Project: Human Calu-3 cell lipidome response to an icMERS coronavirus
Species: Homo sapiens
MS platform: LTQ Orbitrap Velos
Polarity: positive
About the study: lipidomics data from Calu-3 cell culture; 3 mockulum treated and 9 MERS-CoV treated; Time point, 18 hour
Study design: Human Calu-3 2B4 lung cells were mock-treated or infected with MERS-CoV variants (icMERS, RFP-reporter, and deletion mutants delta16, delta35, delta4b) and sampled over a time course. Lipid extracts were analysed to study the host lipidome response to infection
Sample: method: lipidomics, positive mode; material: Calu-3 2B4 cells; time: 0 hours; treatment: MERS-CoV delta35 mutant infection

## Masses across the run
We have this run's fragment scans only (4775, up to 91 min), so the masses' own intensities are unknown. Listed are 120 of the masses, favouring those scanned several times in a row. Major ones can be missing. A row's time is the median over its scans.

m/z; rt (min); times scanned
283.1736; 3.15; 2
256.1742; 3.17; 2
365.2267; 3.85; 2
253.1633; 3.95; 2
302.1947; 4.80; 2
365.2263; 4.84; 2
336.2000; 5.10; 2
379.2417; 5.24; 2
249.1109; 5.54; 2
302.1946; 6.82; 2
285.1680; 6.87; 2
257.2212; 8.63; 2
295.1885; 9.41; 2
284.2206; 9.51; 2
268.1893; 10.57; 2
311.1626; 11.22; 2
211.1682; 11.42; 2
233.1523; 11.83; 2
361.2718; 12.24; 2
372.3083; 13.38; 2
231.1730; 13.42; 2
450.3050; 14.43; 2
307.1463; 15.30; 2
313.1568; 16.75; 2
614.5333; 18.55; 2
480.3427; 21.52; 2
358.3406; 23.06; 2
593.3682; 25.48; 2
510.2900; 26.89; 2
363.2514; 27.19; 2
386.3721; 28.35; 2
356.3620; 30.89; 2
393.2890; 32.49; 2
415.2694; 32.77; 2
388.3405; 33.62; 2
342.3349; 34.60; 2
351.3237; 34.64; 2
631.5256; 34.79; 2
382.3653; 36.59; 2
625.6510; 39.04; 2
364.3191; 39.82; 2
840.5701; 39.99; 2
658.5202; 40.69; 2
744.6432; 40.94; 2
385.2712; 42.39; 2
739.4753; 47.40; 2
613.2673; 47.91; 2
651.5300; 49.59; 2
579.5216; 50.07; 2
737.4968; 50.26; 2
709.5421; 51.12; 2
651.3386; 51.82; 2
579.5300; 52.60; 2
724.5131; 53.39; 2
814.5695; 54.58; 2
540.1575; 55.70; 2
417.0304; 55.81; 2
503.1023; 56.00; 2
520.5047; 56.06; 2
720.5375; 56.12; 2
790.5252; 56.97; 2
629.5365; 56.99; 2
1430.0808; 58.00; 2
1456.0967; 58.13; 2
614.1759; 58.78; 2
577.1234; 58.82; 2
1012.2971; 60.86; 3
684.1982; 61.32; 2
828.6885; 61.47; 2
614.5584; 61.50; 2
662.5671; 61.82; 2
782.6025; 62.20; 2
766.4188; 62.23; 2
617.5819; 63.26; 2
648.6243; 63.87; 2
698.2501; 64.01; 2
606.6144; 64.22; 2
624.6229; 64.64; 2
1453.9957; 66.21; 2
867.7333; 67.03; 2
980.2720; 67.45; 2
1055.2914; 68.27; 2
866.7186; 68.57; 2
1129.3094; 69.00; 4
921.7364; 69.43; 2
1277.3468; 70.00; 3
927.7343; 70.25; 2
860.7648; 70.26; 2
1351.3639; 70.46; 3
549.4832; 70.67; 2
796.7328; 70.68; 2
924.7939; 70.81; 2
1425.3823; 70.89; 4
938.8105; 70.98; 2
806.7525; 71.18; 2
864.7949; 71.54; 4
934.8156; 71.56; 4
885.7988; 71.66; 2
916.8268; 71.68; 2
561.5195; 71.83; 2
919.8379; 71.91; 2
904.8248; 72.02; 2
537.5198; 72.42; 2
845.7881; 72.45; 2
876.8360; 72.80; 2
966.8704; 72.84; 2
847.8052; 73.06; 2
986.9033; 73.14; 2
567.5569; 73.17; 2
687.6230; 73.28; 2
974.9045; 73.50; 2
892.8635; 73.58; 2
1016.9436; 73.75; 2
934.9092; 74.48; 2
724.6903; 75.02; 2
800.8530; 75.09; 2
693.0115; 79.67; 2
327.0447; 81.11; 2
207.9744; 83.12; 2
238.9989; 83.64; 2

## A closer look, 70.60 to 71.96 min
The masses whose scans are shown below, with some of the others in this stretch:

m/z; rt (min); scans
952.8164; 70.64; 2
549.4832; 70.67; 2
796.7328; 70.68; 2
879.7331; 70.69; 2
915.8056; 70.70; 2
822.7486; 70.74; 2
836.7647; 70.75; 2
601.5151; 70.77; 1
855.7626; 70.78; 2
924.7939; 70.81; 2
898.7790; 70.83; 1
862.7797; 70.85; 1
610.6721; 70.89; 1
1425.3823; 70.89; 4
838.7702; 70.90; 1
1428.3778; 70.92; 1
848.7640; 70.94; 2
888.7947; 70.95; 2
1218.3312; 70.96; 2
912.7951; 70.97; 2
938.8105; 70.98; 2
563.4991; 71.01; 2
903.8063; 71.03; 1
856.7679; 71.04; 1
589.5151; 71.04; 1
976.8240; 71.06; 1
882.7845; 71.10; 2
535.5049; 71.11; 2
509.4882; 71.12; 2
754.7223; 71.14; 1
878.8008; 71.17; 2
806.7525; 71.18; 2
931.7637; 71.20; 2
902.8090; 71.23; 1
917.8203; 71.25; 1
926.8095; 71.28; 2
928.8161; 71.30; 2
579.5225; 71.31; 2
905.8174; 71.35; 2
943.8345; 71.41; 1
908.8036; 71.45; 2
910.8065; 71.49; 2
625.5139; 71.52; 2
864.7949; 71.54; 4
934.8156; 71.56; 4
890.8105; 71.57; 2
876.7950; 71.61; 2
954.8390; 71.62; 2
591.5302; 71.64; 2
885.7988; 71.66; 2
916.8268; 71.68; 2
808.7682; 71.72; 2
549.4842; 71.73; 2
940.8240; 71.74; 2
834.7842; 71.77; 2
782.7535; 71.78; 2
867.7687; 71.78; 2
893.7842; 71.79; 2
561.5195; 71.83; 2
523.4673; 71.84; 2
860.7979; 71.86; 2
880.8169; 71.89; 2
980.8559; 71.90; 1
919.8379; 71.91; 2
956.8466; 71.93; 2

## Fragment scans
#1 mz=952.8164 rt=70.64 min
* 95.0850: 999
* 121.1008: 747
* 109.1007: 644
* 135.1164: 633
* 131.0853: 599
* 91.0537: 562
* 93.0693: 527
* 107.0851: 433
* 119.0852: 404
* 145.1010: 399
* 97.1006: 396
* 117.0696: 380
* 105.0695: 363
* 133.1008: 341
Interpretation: Best ion formula, uncertain: C61H108NO6+. Confidence 0.90. Class: Glycerolipids. The selected precursor is its M+2 isotope peak.

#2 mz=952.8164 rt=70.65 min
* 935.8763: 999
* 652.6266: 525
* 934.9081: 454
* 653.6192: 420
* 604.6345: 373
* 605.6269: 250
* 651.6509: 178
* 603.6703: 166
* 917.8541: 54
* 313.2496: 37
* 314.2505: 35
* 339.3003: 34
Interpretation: Best ion formula, uncertain: C61H108NO6+. The selected precursor is its M+2 isotope peak.

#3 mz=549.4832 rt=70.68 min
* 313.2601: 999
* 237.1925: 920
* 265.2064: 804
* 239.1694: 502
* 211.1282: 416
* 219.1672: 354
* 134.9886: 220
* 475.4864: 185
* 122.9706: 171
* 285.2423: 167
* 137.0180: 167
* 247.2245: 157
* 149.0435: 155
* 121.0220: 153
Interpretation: Best ion formula, uncertain: C35H65O4+. A better scan would help confirm this. Much of the strong signal is not assigned to this ion.

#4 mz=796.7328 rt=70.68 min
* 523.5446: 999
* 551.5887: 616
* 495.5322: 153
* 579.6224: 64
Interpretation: Best ion formula, uncertain: C49H98NO6+.
Assigned peaks: 523.5446 C35H71O2+

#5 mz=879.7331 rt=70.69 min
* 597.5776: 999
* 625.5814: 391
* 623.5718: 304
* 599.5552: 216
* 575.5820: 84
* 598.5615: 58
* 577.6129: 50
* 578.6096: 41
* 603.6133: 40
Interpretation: C55H100NaO6+; most likely C55H100O6 as [M+Na]+. No structure assigned. A better scan would help confirm this. Confidence 0.91.
Assigned peaks: 597.5776 C38H77O4+

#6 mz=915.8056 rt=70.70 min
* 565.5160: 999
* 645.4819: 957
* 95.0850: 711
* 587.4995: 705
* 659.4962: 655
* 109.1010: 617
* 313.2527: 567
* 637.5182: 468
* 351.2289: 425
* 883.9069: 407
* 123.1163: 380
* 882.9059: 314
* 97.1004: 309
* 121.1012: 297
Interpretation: Best ion formula, uncertain: C57H107N2O6+. Another ion of the same compound would help confirm this. Confidence 0.71.
Assigned peaks: 565.5160 C36H69O4+ | 313.2527 C22H33O+ | 123.1163 C9H15+ | 121.1012 C9H13+ | 109.1010 C8H13+ | 97.1004 C7H13+ | 95.0850 C7H11+

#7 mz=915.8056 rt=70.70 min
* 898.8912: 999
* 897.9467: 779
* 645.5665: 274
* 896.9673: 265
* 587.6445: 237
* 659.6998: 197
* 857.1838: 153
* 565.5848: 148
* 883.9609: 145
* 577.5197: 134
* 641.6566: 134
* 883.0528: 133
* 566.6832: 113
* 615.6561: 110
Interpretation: Best ion formula, uncertain: C57H107N2O6+. Another ion of the same compound would help confirm this.

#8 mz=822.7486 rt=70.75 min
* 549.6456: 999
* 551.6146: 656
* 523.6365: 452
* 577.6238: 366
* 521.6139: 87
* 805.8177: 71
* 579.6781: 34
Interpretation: Composition C51H100NO6+; not identified further. A better scan would help confirm this.

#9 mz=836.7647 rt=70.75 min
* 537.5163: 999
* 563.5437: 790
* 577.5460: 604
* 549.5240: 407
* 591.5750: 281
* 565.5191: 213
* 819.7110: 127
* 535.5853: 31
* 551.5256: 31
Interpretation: Best ion formula, uncertain: C52H102NO6+. A better scan would help confirm this.

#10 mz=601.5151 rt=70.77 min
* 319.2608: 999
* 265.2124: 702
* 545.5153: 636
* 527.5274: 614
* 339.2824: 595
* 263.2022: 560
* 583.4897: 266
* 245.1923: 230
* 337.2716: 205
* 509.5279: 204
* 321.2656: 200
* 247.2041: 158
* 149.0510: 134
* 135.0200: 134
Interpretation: Best ion formula, uncertain: C39H69O4+.

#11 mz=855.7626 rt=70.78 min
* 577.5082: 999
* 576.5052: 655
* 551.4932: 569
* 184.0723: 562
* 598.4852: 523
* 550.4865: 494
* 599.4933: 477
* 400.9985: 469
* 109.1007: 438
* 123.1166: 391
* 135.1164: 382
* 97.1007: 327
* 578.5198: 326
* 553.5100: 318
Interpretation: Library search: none. No formula scored well. By mass alone: 135.1164 C10H15+, 123.1166 C9H15+, 109.1007 C8H13+, 97.1007 C7H13+.

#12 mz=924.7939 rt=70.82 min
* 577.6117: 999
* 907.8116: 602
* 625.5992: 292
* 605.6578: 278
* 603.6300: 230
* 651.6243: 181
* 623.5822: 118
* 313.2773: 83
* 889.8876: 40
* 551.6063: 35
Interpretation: Best ion formula, uncertain: C59H106NO6+. Confidence 0.76.
Assigned peaks: 651.6243 C42H83O4+ | 605.6578 C42H85O+

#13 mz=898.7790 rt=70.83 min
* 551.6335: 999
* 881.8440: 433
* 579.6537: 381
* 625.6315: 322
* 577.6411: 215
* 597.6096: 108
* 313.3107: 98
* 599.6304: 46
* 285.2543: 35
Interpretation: Composition C57H104NO6+; not identified further. A better scan would help confirm this.

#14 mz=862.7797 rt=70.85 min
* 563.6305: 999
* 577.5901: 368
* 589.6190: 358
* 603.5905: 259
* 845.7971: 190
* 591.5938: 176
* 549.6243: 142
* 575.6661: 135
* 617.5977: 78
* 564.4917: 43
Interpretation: Best ion formula, uncertain: C54H104NO6+.

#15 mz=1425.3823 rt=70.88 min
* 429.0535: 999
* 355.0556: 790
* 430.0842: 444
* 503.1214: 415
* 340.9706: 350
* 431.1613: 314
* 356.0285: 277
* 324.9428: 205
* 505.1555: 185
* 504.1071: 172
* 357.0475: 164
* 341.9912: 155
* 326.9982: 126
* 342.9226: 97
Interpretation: Reads as siloxane background ion. A better scan would help confirm this. Confidence 0.93.

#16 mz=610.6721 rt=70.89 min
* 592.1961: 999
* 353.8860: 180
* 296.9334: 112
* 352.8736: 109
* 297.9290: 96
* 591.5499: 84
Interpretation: Reads as inorganic or metal-containing ion. Confidence 0.65.

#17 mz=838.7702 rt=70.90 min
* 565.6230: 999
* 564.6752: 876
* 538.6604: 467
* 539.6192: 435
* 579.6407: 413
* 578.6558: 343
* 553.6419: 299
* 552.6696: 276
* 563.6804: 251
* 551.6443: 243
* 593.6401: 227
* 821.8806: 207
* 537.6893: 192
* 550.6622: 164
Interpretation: Best ion formula, uncertain: C52H102NO6+. The selected precursor is its M+2 isotope peak.

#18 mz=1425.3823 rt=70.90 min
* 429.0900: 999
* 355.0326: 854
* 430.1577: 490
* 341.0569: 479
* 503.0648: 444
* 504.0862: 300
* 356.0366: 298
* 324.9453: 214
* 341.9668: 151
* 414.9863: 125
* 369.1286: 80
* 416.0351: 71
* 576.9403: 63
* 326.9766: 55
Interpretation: Reads as siloxane background ion. A better scan would help confirm this. Confidence 0.93.

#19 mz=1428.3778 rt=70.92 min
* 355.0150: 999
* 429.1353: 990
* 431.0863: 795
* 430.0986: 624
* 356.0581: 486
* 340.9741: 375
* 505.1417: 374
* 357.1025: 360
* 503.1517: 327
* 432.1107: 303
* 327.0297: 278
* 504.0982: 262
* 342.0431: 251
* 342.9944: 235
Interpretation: Reads as siloxane background ion. A better scan would help confirm this. Confidence 0.93.

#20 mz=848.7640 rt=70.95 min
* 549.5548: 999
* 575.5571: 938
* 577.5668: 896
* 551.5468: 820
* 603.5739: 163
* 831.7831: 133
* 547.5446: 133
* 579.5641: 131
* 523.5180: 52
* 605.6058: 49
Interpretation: Best ion formula, uncertain: C53H102NO6+. A better scan would help confirm this.

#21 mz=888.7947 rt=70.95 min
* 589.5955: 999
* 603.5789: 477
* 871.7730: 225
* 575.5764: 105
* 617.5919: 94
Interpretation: Best ion formula, uncertain: C56H106NO6+. A better scan would help confirm this.

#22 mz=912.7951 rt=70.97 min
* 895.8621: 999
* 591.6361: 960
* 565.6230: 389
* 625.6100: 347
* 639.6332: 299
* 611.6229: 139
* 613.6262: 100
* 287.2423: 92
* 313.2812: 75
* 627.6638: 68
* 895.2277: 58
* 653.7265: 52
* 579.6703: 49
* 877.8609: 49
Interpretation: Composition C58H106NO6+; not identified further.

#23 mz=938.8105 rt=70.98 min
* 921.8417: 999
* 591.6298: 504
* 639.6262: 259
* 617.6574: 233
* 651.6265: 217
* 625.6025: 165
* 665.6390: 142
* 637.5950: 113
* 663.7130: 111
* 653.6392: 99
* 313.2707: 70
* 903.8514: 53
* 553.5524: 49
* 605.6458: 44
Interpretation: Best ion formula, uncertain: C60H108NO6+.

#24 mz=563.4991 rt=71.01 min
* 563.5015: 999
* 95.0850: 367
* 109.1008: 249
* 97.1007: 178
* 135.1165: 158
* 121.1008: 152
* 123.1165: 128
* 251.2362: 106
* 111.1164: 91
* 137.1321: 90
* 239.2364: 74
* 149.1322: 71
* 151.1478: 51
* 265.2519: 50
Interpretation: Best ion formula, uncertain: C36H67O4+.
Assigned peaks: 563.5015 C36H67O4+ (precursor) | 265.2519 C18H33O+ | 251.2362 C17H31O+ | 239.2364 C16H31O+ | 151.1478 C11H19+ | 149.1322 C11H17+ | 137.1321 C10H17+ | 135.1165 C10H15+ | 123.1165 C9H15+ | 121.1008 C9H13+ | 111.1164 C8H15+ | 109.1008 C8H13+ | 97.1007 C7H13+ | 95.0850 C7H11+

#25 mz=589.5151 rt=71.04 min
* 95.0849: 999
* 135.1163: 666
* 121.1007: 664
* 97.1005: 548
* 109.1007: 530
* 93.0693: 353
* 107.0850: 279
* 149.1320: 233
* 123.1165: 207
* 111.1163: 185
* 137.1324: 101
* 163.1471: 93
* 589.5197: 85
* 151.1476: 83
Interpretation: Composition C38H69O4+; not identified further. Confidence 0.99.
Assigned peaks: 589.5197 C38H69O4+ (precursor) | 163.1471 C12H19+ | 151.1476 C11H19+ | 149.1320 C11H17+ | 137.1324 C10H17+ | 135.1163 C10H15+ | 123.1165 C9H15+ | 121.1007 C9H13+ | 111.1163 C8H15+ | 109.1007 C8H13+ | 107.0850 C8H11+ | 97.1005 C7H13+ | 95.0849 C7H11+ | 93.0693 C7H9+

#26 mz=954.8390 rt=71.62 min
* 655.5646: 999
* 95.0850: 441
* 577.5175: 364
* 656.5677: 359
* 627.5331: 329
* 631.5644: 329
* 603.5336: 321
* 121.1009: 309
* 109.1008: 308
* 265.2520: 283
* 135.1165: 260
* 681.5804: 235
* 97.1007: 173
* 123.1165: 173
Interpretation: Level 3: TG 58:5 | C61H108O6 | [M+NH4]+.
Assigned peaks: 681.5804 C45H77O4+ | 655.5646 C43H75O4+ | 631.5644 C41H75O4+ | 627.5331 C41H71O4+ | 603.5336 C39H71O4+ | 577.5175 C37H69O4+ | 265.2520 C18H33O+ | 135.1165 C10H15+ | 123.1165 C9H15+ | 121.1009 C9H13+ | 109.1008 C8H13+ | 97.1007 C7H13+ | 95.0850 C7H11+

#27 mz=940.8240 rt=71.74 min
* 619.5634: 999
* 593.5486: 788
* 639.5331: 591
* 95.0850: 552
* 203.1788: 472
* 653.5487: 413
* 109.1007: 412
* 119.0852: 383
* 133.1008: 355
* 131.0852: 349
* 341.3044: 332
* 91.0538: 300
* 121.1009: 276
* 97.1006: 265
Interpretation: Level 3: TG 57:5 | C60H106O6 | [M+NH4]+.
Assigned peaks: 653.5487 C43H73O4+ | 639.5331 C42H71O4+ | 619.5634 C40H75O4+ | 593.5486 C38H73O4+ | 341.3044 C21H41O3+ | 203.1788 C15H23+ | 133.1008 C10H13+ | 131.0852 C10H11+ | 121.1009 C9H13+ | 119.0852 C9H11+ | 109.1007 C8H13+ | 97.1006 C7H13+ | 95.0850 C7H11+ | 91.0538 C7H7+

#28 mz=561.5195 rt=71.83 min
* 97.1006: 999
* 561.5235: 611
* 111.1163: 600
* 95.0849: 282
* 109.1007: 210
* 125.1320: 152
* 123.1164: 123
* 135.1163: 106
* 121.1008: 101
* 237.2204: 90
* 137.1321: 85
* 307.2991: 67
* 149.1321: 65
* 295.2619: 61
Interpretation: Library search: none. Formula candidates: C37H69O3+, score 0.84. Under C37H69O3+: fragments: 307.2991 C21H39O+, 295.2619 C19H35O2+, 237.2204 C16H29O+, 149.1321 C11H17+, 137.1321 C10H17+, 135.1163 C10H15+, 125.1320 C9H17+, 123.1164 C9H15+, 121.1008 C9H13+, 111.1163 C8H15+, 109.1007 C8H13+, 97.1006 C7H13+, 95.0849 C7H11+.

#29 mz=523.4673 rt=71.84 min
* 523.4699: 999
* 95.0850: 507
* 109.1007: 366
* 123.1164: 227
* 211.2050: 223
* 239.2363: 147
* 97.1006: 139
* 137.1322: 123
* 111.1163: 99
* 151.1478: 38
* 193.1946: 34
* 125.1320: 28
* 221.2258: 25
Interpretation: Best ion formula, uncertain: C33H63O4+.
Assigned peaks: 523.4699 C33H63O4+ (precursor) | 239.2363 C16H31O+ | 221.2258 C16H29+ | 211.2050 C14H27O+ | 193.1946 C14H25+ | 151.1478 C11H19+ | 137.1322 C10H17+ | 125.1320 C9H17+ | 123.1164 C9H15+ | 111.1163 C8H15+ | 109.1007 C8H13+ | 97.1006 C7H13+ | 95.0850 C7H11+

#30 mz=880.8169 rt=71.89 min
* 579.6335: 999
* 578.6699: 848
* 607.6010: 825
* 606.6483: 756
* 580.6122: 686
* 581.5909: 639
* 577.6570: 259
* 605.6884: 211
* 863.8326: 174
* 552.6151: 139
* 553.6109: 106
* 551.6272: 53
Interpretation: Best ion formula, uncertain: C55H108NO6+. The selected precursor is its M+2 isotope peak.

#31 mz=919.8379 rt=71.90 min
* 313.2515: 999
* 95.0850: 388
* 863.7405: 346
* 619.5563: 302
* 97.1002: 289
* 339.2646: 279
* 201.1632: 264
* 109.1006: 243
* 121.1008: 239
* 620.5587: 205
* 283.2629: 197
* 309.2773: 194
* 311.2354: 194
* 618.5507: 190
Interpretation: Best ion formula, uncertain: C57H111N2O6+. Another ion of the same compound would help confirm this. Confidence 0.57.
Assigned peaks: 620.5587 C39H74NO4+ | 339.2646 C19H35N2O3+ | 313.2515 C22H33O+ | 311.2354 C22H31O+ | 309.2773 C20H37O2+ | 283.2629 C18H35O2+ | 201.1632 C15H21+ | 121.1008 C9H13+ | 109.1006 C8H13+ | 97.1002 C7H13+ | 95.0850 C7H11+

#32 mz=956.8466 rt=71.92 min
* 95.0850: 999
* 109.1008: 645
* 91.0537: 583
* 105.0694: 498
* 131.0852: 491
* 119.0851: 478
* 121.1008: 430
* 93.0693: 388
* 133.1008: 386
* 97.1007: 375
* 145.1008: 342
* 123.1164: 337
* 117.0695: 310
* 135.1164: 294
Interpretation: Best ion formula, uncertain: C61H112NO6+. The selected precursor is its M+2 isotope peak. Confidence 0.60.

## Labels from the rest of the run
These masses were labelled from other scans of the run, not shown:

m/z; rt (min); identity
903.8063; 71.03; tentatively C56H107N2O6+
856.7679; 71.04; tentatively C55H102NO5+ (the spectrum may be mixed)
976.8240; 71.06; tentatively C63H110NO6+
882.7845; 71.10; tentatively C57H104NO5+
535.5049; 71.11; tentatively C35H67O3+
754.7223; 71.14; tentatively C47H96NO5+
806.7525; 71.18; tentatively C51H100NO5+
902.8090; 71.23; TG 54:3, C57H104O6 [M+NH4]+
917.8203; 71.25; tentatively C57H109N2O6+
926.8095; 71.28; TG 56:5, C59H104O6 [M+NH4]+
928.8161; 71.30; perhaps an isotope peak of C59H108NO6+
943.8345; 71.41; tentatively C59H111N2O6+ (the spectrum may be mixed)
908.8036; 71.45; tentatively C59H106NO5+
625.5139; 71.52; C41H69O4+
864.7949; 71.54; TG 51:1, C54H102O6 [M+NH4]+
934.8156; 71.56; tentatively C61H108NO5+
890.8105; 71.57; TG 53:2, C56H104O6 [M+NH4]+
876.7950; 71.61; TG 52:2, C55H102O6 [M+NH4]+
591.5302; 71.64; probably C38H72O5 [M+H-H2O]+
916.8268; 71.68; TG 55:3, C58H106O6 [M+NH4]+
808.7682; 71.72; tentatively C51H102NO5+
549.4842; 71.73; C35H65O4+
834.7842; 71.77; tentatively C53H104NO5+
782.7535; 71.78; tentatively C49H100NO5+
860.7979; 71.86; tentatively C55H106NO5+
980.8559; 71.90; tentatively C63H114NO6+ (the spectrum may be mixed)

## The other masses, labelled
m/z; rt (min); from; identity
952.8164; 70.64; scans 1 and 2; perhaps an isotope peak of C61H108NO6+
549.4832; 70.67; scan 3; tentatively C35H65O4+ (the spectrum may be mixed)
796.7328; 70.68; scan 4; tentatively C49H98NO6+
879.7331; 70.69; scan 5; probably C55H100O6 [M+Na]+
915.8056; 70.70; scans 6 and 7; tentatively C57H107N2O6+
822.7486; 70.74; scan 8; probably C51H100NO6+
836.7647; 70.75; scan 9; tentatively C52H102NO6+
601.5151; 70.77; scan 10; tentatively C39H69O4+
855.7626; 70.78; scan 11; unlabelled
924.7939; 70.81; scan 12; tentatively C59H106NO6+
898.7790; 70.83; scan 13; probably C57H104NO6+
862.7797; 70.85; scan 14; tentatively C54H104NO6+
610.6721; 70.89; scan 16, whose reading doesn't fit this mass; unlabelled
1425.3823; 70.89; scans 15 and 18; probably a siloxane background ion
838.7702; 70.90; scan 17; perhaps an isotope peak of C52H102NO6+
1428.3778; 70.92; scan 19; probably a siloxane background ion
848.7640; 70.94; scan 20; tentatively C53H102NO6+
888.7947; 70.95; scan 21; tentatively C56H106NO6+
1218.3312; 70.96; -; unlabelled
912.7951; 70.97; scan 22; probably C58H106NO6+
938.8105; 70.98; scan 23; tentatively C60H108NO6+
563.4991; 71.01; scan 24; tentatively C36H67O4+
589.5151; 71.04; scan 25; C38H69O4+
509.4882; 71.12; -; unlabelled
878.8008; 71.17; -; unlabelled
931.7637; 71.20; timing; probably [M+Na]+ of the molecule that gives 926.8095 (TG 56:5)
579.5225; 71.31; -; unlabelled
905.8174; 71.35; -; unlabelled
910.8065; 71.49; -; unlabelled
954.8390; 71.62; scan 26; TG 58:5, C61H108O6 [M+NH4]+
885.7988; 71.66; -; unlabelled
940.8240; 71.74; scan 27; TG 57:5, C60H106O6 [M+NH4]+
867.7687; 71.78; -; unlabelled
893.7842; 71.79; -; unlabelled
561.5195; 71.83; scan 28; unlabelled
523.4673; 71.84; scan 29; tentatively C33H63O4+
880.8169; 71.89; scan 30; perhaps an isotope peak of C55H108NO6+
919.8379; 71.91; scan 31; tentatively C57H111N2O6+
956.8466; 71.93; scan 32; perhaps an isotope peak of C61H112NO6+

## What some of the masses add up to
- At 71.28 min, 2 masses probably come from one molecule, TG 56:5 (C59H104O6): 926.8095 [M+NH4]+ and 931.7637 [M+Na]+.